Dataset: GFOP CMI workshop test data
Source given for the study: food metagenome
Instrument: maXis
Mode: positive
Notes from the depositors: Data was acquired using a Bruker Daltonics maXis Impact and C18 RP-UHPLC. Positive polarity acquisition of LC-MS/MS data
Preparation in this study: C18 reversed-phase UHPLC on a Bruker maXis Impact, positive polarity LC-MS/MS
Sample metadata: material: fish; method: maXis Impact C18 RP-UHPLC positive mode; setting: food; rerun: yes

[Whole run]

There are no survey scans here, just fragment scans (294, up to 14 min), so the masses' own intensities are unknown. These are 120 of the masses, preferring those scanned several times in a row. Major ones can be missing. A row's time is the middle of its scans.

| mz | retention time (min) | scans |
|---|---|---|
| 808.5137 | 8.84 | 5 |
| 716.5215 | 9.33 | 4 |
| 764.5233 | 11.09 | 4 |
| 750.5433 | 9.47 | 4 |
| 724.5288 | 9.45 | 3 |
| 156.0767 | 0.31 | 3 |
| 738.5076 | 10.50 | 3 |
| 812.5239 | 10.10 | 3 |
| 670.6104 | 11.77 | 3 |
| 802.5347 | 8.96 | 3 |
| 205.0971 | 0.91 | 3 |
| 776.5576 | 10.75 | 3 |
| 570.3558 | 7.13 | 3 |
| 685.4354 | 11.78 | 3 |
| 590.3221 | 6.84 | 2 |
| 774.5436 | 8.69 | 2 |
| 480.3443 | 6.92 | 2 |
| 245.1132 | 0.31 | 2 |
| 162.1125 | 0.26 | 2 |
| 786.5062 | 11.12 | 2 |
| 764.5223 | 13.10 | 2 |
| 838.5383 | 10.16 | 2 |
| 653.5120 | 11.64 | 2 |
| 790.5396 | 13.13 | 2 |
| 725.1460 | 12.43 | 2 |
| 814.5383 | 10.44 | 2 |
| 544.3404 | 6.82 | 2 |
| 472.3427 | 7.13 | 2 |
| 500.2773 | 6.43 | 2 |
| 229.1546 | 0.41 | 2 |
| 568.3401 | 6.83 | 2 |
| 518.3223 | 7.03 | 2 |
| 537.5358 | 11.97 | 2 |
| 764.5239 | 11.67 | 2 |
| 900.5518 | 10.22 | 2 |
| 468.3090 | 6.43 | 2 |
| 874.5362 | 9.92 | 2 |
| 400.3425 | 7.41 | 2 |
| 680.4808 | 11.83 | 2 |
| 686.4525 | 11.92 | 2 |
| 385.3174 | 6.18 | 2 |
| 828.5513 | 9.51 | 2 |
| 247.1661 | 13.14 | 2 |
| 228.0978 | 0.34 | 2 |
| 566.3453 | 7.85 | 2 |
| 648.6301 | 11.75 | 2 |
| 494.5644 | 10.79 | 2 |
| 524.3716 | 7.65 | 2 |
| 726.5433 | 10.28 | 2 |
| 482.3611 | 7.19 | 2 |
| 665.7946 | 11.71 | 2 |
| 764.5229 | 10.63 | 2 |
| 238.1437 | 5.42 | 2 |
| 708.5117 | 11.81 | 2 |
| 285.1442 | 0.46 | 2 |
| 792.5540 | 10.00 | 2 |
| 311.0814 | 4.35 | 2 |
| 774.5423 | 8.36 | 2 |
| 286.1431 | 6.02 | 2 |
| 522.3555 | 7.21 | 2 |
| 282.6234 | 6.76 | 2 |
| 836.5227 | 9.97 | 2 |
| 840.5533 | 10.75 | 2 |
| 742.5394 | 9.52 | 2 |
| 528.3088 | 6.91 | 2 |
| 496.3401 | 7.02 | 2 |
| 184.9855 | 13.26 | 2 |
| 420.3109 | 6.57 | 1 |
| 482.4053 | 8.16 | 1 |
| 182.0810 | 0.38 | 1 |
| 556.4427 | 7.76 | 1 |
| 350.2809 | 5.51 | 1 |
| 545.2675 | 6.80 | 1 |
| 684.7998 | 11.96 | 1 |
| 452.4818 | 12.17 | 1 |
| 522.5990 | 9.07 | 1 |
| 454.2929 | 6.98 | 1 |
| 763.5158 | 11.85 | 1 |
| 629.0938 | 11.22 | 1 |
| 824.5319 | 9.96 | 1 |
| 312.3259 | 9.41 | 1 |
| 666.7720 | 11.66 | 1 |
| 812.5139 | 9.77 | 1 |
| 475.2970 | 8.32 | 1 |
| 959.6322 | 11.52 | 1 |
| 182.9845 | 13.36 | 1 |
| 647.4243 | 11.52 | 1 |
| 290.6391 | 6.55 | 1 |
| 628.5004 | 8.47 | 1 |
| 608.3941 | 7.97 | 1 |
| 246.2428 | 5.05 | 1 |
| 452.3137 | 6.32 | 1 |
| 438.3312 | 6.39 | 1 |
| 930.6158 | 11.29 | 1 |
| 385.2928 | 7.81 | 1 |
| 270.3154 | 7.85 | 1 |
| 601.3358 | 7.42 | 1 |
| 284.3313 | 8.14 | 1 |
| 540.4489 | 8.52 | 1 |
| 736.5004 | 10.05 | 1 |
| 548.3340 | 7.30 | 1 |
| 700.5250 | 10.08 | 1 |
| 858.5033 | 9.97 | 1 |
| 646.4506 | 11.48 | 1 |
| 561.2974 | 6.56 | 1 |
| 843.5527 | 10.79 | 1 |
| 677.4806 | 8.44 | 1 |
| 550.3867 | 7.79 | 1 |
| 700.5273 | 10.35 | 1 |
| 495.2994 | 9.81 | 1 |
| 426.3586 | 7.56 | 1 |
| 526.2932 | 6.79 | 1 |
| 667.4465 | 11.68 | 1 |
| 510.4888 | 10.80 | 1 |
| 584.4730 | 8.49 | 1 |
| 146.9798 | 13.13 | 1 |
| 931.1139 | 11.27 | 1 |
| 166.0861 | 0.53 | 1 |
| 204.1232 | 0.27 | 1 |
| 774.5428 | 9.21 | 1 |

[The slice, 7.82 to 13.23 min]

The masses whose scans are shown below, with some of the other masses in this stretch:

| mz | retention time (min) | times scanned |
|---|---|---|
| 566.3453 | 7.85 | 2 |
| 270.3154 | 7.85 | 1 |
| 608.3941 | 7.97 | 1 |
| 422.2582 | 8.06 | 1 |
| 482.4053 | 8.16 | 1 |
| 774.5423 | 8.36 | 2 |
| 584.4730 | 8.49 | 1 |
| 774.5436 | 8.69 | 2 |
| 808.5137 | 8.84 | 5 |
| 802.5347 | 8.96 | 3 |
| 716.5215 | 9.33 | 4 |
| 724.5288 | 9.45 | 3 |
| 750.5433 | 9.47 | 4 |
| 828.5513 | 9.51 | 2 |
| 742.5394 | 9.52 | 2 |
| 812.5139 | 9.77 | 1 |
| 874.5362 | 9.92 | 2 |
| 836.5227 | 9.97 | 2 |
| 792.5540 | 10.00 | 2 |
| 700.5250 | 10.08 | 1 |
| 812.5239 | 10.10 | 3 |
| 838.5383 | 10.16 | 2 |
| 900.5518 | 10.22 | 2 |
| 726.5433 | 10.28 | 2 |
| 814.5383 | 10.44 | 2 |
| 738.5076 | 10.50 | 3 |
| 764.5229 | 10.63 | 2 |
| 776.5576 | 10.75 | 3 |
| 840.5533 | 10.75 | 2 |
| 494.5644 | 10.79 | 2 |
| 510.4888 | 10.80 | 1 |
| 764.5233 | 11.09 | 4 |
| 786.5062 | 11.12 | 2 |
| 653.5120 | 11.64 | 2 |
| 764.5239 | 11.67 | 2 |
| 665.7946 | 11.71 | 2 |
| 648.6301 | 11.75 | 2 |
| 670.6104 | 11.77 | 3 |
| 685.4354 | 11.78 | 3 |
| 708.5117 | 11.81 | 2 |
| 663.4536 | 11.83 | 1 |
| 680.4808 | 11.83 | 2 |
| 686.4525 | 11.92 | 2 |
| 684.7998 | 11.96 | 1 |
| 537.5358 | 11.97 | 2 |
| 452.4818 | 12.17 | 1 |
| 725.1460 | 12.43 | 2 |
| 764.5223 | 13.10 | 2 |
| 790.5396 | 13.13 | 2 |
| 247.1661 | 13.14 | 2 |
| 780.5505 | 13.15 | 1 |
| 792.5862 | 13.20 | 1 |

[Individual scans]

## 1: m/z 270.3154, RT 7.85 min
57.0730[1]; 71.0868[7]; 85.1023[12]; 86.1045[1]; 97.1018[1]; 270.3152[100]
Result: Composition C18H40N+; not identified further.

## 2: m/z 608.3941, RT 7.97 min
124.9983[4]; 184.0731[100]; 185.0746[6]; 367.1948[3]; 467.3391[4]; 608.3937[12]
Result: Best ion formula, uncertain: C30H59NO9P+.

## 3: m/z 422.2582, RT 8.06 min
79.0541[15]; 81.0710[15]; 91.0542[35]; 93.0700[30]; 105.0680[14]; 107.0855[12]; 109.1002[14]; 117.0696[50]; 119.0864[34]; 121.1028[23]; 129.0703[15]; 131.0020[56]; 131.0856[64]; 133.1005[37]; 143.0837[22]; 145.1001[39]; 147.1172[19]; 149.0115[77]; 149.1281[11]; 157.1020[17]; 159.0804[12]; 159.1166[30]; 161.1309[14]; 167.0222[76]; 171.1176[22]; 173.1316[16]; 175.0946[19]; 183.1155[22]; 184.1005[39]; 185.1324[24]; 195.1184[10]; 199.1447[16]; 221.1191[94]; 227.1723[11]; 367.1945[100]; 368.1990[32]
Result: By mass alone: 173.1316 C13H17+, 171.1176 C13H15+, 159.1166 C12H15+, 157.1020 C12H13+, 149.1281 C6H17N2O2+, 147.1172 C11H15+, 133.1005 C10H13+, 131.0856 C10H11+, 129.0703 C10H9+, 117.0696 C9H9+, 107.0855 C8H11+, 93.0700 C7H9+, 91.0542 C7H7+, 79.0541 C6H7+. Commonly read as 91.0542 (benzyl or tropylium), though other structures fit.

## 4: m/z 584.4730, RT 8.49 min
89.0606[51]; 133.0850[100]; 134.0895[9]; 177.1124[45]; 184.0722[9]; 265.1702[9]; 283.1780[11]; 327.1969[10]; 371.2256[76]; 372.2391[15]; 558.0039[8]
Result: [M+NH4]+ of C30H62O9; a weak lead is CCCCCCCCCCCCCCOCCOCCOCCOCCOCCOCCOCCOCCO or something close to it. Class: Organooxygen compounds.
Fragment ions: m/z 89.0606 C4H9O2+; m/z 133.0850 C6H13O3+; m/z 177.1124 C8H17O4+; m/z 283.1780 C15H25NO4+•; m/z 371.2256 C16H35O9+

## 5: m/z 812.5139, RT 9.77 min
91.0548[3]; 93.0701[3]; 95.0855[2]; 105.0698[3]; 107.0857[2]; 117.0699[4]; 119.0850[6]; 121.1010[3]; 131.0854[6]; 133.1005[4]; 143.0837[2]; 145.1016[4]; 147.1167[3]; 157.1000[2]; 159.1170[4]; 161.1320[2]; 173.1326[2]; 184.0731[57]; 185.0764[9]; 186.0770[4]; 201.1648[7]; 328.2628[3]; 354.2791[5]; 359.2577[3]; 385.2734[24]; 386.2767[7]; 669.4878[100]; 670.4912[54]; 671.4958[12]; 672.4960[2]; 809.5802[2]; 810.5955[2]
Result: Best ion formula, uncertain: C47H73NO8P+. What was isolated is the M+2 isotope of that ion.

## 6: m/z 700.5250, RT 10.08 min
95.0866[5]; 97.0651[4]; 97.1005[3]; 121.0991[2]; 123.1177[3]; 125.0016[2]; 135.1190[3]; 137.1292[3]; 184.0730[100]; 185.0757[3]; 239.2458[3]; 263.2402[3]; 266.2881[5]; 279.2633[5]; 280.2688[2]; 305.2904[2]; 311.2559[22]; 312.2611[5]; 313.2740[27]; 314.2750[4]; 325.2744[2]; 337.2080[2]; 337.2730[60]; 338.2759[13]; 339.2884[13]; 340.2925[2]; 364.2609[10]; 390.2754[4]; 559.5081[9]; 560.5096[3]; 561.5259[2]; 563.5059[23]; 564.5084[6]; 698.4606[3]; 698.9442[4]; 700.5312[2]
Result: Best ion formula, uncertain: C39H75NO7P+. Class: Glycerophospholipids.
Fragment ions: m/z 313.2740 C19H37O3+; m/z 337.2730 C21H37O3+; m/z 339.2884 C21H39O3+; m/z 364.2609 C18H39NO4P+; m/z 559.5081 C37H67O3+; m/z 563.5059 C36H67O4+; m/z 700.5312 precursor

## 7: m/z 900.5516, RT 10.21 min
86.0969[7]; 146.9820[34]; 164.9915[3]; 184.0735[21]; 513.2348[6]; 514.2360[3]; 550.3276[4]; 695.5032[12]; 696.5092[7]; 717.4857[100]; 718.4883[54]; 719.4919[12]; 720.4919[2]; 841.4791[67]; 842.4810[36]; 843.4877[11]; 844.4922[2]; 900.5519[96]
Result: Likely the lipid PC 44:12 (C52H80NO8P, [M+Na]+).
Fragment ions: m/z 86.0969 C5H12N+; m/z 146.9820 C2H5NaO4P+; m/z 841.4791 C49H71NaO8P+; m/z 842.4810 C49H72NaO8P+•; m/z 900.5519 precursor

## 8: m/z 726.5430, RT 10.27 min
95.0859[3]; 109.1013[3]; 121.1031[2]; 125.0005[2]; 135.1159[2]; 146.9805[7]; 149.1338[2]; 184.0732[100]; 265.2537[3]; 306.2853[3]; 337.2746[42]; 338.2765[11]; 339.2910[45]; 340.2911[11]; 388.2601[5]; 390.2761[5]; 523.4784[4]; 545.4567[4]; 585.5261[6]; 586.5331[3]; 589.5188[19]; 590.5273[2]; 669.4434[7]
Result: Best ion formula, uncertain: C41H77NO7P+.
Fragment ions: m/z 337.2746 C21H37O3+; m/z 339.2910 C21H39O3+; m/z 388.2601 C20H39NO4P+; m/z 390.2761 C20H41NO4P+; m/z 585.5261 C39H69O3+; m/z 589.5188 C38H69O4+

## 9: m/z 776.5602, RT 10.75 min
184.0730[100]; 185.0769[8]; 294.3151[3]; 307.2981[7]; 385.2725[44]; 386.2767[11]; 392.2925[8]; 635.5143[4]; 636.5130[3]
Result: Composition C45H79NO7P+; not identified further. Class: Glycerophospholipids.
Fragment ions: m/z 307.2981 C21H39O+; m/z 392.2925 C20H43NO4P+

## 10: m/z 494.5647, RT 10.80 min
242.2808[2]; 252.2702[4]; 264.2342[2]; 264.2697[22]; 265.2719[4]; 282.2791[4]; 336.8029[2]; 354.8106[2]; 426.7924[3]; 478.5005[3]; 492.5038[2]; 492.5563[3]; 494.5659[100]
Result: Best ion formula, uncertain: C34H72N+. A better scan would help confirm this.

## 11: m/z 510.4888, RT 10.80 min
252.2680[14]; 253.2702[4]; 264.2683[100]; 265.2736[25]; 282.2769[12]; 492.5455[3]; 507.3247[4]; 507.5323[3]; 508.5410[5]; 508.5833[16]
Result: Fragments are those of a ceramide. Mass fits Cer 18:1;O2/14:0, C32H63NO3, as [M+H]+.
Fragment ions: m/z 252.2680 C17H34N+; m/z 264.2683 C18H34N+

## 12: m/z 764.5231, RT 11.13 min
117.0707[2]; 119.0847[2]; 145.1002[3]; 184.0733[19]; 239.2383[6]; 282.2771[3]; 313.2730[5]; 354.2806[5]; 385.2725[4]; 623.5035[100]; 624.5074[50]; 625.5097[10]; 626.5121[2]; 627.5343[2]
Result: Composition C43H75NO8P+; not identified further. Class: Glycerophospholipids.
Fragment ions: m/z 313.2730 C19H37O3+; m/z 354.2806 C24H36NO+; m/z 623.5035 C41H67O4+

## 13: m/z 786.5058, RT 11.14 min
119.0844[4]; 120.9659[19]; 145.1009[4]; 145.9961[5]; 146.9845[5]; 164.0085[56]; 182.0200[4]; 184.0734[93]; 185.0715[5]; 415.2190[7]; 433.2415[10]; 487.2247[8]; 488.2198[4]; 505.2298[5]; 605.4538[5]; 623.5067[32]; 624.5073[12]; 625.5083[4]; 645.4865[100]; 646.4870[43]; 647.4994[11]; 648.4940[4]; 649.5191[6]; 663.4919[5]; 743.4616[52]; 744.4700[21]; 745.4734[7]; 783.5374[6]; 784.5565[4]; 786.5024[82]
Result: Composition C43H74NNaO8P+; not identified further. Class: Glycerophospholipids.
Fragment ions: m/z 146.9845 C4H4O4P+; m/z 164.0085 C2H8NNaO4P+; m/z 505.2298 C25H39NaO7P+; m/z 743.4616 C41H69NaO8P+; m/z 744.4700 C41H70NaO8P+•; m/z 786.5024 precursor

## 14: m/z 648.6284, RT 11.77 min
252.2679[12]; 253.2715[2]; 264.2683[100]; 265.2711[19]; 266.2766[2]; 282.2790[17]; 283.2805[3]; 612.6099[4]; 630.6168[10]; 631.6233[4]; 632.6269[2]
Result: Level 3: Cer 18:1;O2/24:1 | C42H81NO3 | [M+H]+. Double-bond positions are not determined.
Fragment ions: m/z 252.2679 C17H34N+; m/z 264.2683 C18H34N+; m/z 282.2790 C18H36NO+; m/z 630.6168 C42H80NO2+

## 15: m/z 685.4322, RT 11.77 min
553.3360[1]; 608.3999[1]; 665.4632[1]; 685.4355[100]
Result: Best ion formula, uncertain: C42H63NaO4P+. This ion alone may not settle the call.

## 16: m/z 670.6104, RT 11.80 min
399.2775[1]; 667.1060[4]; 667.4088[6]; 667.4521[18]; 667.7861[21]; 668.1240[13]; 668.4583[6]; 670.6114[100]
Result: Appears at about the same time as scan 14, and together they fit one molecule, C42H81NO3, as [M+H]+ there and [M+Na]+ here. So this ion is probably C42H81NNaO3+.

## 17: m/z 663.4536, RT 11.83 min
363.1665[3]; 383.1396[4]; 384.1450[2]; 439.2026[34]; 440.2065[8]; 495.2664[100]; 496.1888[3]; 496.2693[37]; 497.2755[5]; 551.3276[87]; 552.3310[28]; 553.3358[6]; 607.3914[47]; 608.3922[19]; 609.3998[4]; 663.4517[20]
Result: Neutral formula C42H63O4P ([M+H]+); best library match Tris(2,4-di-tert-butylphenyl)phosphate, SMILES CC(C)(C)c1ccc(OP(=O)(Oc2ccc(C(C)(C)C)cc2C(C)(C)C)Oc2ccc(C(C)(C)C)cc2C(C)(C)C)c(C(C)(C)C)c1.
Fragment ions: m/z 383.1396 C22H24O4P+; m/z 439.2026 C26H32O4P+; m/z 495.2664 C30H40O4P+; m/z 551.3276 C34H48O4P+; m/z 607.3914 C38H56O4P+; m/z 663.4517 precursor

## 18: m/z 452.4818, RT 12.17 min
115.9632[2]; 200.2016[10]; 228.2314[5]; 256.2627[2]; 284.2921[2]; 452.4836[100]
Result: Composition C30H62NO+; not identified further. Class: Fatty Acyls.
Possible structures for C30H61NO [M+H]+ (probability): N-octadecyldodecanamide, CCCCCCCCCCCCCCCCCCNC(=O)CCCCCCCCCCC, p=33%; N-hexadecyltetradecanamide, CCCCCCCCCCCCCCCCNC(=O)CCCCCCCCCCCCC, p=7%; N-dodecyloctadecanamide, CCCCCCCCCCCCCCCCCC(=O)NCCCCCCCCCCCC, p=4%; not listed, p=56%
Fragment ions: m/z 200.2016 C12H26NO+; m/z 228.2314 C14H30NO+; m/z 256.2627 C16H34NO+; m/z 452.4836 precursor

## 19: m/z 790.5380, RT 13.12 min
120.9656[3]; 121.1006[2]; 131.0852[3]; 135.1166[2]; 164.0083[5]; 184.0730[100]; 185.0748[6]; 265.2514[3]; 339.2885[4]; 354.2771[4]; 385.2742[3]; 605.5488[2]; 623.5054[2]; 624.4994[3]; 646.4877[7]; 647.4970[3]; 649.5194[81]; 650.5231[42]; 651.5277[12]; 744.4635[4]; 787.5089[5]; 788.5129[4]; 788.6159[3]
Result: Composition C45H77NO8P+; not identified further. Class: Glycerophospholipids.
Fragment ions: m/z 339.2885 C21H39O3+; m/z 649.5194 C43H69O4+

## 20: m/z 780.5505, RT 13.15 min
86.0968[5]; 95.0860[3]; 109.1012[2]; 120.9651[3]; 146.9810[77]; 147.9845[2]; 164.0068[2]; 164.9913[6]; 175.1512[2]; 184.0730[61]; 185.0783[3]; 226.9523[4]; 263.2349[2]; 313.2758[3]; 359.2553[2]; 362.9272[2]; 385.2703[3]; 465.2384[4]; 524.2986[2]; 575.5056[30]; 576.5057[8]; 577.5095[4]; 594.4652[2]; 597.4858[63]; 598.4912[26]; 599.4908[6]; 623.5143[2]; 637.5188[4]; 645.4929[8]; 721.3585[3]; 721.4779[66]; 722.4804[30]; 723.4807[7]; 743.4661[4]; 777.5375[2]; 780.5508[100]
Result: A weak lead: PC 34:2, C42H80NO8P, [M+Na]+.
Fragment ions: m/z 86.0968 C5H12N+; m/z 146.9810 C2H5NaO4P+; m/z 164.9913 C2H7NaO5P+; m/z 465.2384 C23H39NaO6P+; m/z 721.4779 C39H71NaO8P+

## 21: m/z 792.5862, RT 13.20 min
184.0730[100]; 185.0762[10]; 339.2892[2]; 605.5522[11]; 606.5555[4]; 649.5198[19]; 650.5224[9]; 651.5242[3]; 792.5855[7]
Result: [M+H]+ of PC O-38:6, C46H82NO7P (rule-based lipid annotation). Only the total of carbons and double bonds is known.
Fragment ions: m/z 605.5522 C39H73O4+; m/z 792.5855 precursor

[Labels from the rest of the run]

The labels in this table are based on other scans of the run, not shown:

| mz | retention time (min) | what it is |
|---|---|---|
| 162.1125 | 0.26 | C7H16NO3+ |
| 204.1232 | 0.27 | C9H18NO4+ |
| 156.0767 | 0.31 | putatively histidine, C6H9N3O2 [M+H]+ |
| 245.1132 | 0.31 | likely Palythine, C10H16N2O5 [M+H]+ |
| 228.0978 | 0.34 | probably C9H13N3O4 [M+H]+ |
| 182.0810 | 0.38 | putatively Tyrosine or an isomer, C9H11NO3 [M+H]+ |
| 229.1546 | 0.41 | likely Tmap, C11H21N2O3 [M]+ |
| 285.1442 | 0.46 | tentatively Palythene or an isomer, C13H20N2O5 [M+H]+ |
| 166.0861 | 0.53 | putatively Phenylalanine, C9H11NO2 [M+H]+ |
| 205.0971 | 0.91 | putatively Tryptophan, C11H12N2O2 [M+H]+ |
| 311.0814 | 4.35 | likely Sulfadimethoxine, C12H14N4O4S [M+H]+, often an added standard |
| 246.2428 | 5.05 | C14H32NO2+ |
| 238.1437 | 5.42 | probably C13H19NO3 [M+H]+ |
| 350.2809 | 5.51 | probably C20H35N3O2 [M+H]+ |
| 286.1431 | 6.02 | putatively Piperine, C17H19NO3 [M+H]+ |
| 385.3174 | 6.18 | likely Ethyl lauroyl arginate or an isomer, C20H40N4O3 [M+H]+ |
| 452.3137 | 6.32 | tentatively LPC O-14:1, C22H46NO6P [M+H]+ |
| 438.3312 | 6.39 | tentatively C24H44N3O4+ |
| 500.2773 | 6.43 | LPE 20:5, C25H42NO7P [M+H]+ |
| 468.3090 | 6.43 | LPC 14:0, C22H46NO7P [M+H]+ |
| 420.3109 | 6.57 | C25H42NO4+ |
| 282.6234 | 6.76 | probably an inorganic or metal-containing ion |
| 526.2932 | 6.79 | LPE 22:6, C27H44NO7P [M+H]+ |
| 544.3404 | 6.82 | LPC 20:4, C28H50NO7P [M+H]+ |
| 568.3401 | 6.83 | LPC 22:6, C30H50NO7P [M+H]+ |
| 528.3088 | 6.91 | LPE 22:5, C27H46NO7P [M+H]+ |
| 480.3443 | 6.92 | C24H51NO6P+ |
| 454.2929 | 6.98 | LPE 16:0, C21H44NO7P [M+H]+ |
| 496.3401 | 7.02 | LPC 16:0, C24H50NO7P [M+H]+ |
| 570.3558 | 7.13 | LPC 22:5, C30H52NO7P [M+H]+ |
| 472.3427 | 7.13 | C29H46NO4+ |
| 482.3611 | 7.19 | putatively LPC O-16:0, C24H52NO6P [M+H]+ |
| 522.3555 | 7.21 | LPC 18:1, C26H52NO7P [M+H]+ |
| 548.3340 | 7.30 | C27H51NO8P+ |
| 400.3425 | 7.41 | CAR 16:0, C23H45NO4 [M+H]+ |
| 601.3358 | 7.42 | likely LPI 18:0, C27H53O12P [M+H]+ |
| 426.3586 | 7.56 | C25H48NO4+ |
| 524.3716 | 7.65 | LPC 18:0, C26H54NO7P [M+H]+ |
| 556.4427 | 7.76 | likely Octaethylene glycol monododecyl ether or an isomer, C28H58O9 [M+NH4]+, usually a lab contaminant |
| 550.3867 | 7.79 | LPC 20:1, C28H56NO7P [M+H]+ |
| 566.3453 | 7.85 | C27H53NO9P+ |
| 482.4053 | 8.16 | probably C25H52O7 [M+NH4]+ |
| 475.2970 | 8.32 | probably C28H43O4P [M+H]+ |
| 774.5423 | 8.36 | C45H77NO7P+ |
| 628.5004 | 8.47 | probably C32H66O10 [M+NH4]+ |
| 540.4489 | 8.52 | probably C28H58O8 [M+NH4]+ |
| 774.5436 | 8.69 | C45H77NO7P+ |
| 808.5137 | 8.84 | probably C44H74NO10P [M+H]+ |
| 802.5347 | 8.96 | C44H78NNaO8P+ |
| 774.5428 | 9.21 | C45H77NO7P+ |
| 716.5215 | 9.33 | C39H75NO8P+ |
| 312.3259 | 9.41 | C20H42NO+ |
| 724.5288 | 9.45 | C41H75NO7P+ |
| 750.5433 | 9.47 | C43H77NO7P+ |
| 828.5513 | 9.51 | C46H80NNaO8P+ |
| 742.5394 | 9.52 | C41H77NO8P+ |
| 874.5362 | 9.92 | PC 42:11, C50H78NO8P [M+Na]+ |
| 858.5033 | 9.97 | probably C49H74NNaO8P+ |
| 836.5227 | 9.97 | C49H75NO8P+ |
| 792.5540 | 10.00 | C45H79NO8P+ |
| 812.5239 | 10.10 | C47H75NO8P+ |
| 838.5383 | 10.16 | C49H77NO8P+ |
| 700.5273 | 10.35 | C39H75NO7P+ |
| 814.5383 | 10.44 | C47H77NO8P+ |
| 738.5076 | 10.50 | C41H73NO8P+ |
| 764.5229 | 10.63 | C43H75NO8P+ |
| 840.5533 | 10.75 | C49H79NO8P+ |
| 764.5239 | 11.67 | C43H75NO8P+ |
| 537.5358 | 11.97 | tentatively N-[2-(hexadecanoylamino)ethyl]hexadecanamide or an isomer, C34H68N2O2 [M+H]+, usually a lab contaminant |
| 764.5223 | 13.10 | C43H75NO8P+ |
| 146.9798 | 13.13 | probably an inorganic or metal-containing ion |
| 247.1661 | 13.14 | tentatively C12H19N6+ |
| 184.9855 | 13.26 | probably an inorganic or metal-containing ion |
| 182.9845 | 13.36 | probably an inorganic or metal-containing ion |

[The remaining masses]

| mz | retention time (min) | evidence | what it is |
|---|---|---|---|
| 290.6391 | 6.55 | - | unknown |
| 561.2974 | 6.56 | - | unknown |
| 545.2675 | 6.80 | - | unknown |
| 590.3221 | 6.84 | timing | probably [M+Na]+ of the molecule that gives 568.3401 (LPC 22:6) |
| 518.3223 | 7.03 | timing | probably [M+Na]+ of the molecule that gives 496.3401 (LPC 16:0) |
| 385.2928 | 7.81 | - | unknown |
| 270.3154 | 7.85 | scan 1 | probably C18H40N+ |
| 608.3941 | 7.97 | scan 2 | tentatively C30H59NO9P+ |
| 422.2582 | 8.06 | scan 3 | unknown |
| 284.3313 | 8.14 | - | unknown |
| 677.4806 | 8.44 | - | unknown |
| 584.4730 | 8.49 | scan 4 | tentatively CCCCCCCCCCCCCCOCCOCCOCCOCCOCCOCCOCCOCCO or an isomer, C30H62O9 [M+NH4]+, usually a lab contaminant |
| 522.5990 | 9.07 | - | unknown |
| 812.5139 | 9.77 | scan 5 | perhaps an isotope peak of C47H73NO8P+ |
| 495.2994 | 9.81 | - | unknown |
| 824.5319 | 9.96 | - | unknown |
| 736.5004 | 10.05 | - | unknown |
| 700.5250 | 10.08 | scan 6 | tentatively C39H75NO7P+ |
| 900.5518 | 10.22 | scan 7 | likely PC 44:12, C52H80NO8P [M+Na]+ |
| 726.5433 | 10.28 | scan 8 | tentatively C41H77NO7P+ |
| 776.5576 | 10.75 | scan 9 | C45H79NO7P+ |
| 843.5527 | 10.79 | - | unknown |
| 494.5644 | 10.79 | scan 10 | tentatively C34H72N+ |
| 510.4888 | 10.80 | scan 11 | Cer 18:1;O2/14:0, C32H63NO3 [M+H]+ |
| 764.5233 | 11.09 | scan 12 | C43H75NO8P+ |
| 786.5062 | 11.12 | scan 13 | C43H74NNaO8P+ |
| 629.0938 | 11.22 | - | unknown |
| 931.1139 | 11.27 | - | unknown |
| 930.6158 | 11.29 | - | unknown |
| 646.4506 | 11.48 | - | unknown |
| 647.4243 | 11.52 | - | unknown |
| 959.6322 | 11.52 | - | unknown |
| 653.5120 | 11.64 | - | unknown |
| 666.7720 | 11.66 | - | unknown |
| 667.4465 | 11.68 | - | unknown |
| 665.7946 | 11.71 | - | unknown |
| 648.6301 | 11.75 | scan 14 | Cer 18:1;O2/24:1, C42H81NO3 [M+H]+ |
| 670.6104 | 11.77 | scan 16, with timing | probably [M+Na]+ of the molecule that gives 648.6301 (Cer 18:1;O2/24:1) |
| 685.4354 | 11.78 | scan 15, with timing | probably [M+Na]+ of the molecule that gives 663.4536 (putatively Tris(2,4-di-tert-butylphenyl)phosphate), usually a lab contaminant |
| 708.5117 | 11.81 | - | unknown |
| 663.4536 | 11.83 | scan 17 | putatively Tris(2,4-di-tert-butylphenyl)phosphate, C42H63O4P [M+H]+, usually a lab contaminant |
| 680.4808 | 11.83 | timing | probably [M+NH4]+ of the molecule that gives 663.4536 (putatively Tris(2,4-di-tert-butylphenyl)phosphate), usually a lab contaminant |
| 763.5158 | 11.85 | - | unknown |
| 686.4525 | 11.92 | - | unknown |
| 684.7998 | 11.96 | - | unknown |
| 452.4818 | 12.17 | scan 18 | C30H62NO+ |
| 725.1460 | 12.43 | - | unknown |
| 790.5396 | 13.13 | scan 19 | C45H77NO8P+ |
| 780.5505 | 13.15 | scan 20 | tentatively PC 34:2, C42H80NO8P [M+Na]+ |
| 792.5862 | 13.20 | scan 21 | PC O-38:6, C46H82NO7P [M+H]+ |

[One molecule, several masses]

- At 6.83 min, 2 masses probably come from one molecule, LPC 22:6 (C30H50NO7P): 568.3401 [M+H]+ and 590.3221 [M+Na]+.
- At 7.02 min, 2 masses probably come from one molecule, LPC 16:0 (C24H50NO7P): 496.3401 [M+H]+ and 518.3223 [M+Na]+.
- At 11.75 min, 2 masses probably come from one molecule, Cer 18:1;O2/24:1 (C42H81NO3): 648.6301 [M+H]+ and 670.6104 [M+Na]+.
- At 11.83 min, 3 masses probably come from one molecule, putatively Tris(2,4-di-tert-butylphenyl)phosphate (C42H63O4P), usually a lab contaminant: 663.4536 [M+H]+, 685.4354 [M+Na]+ and 680.4808 [M+NH4]+.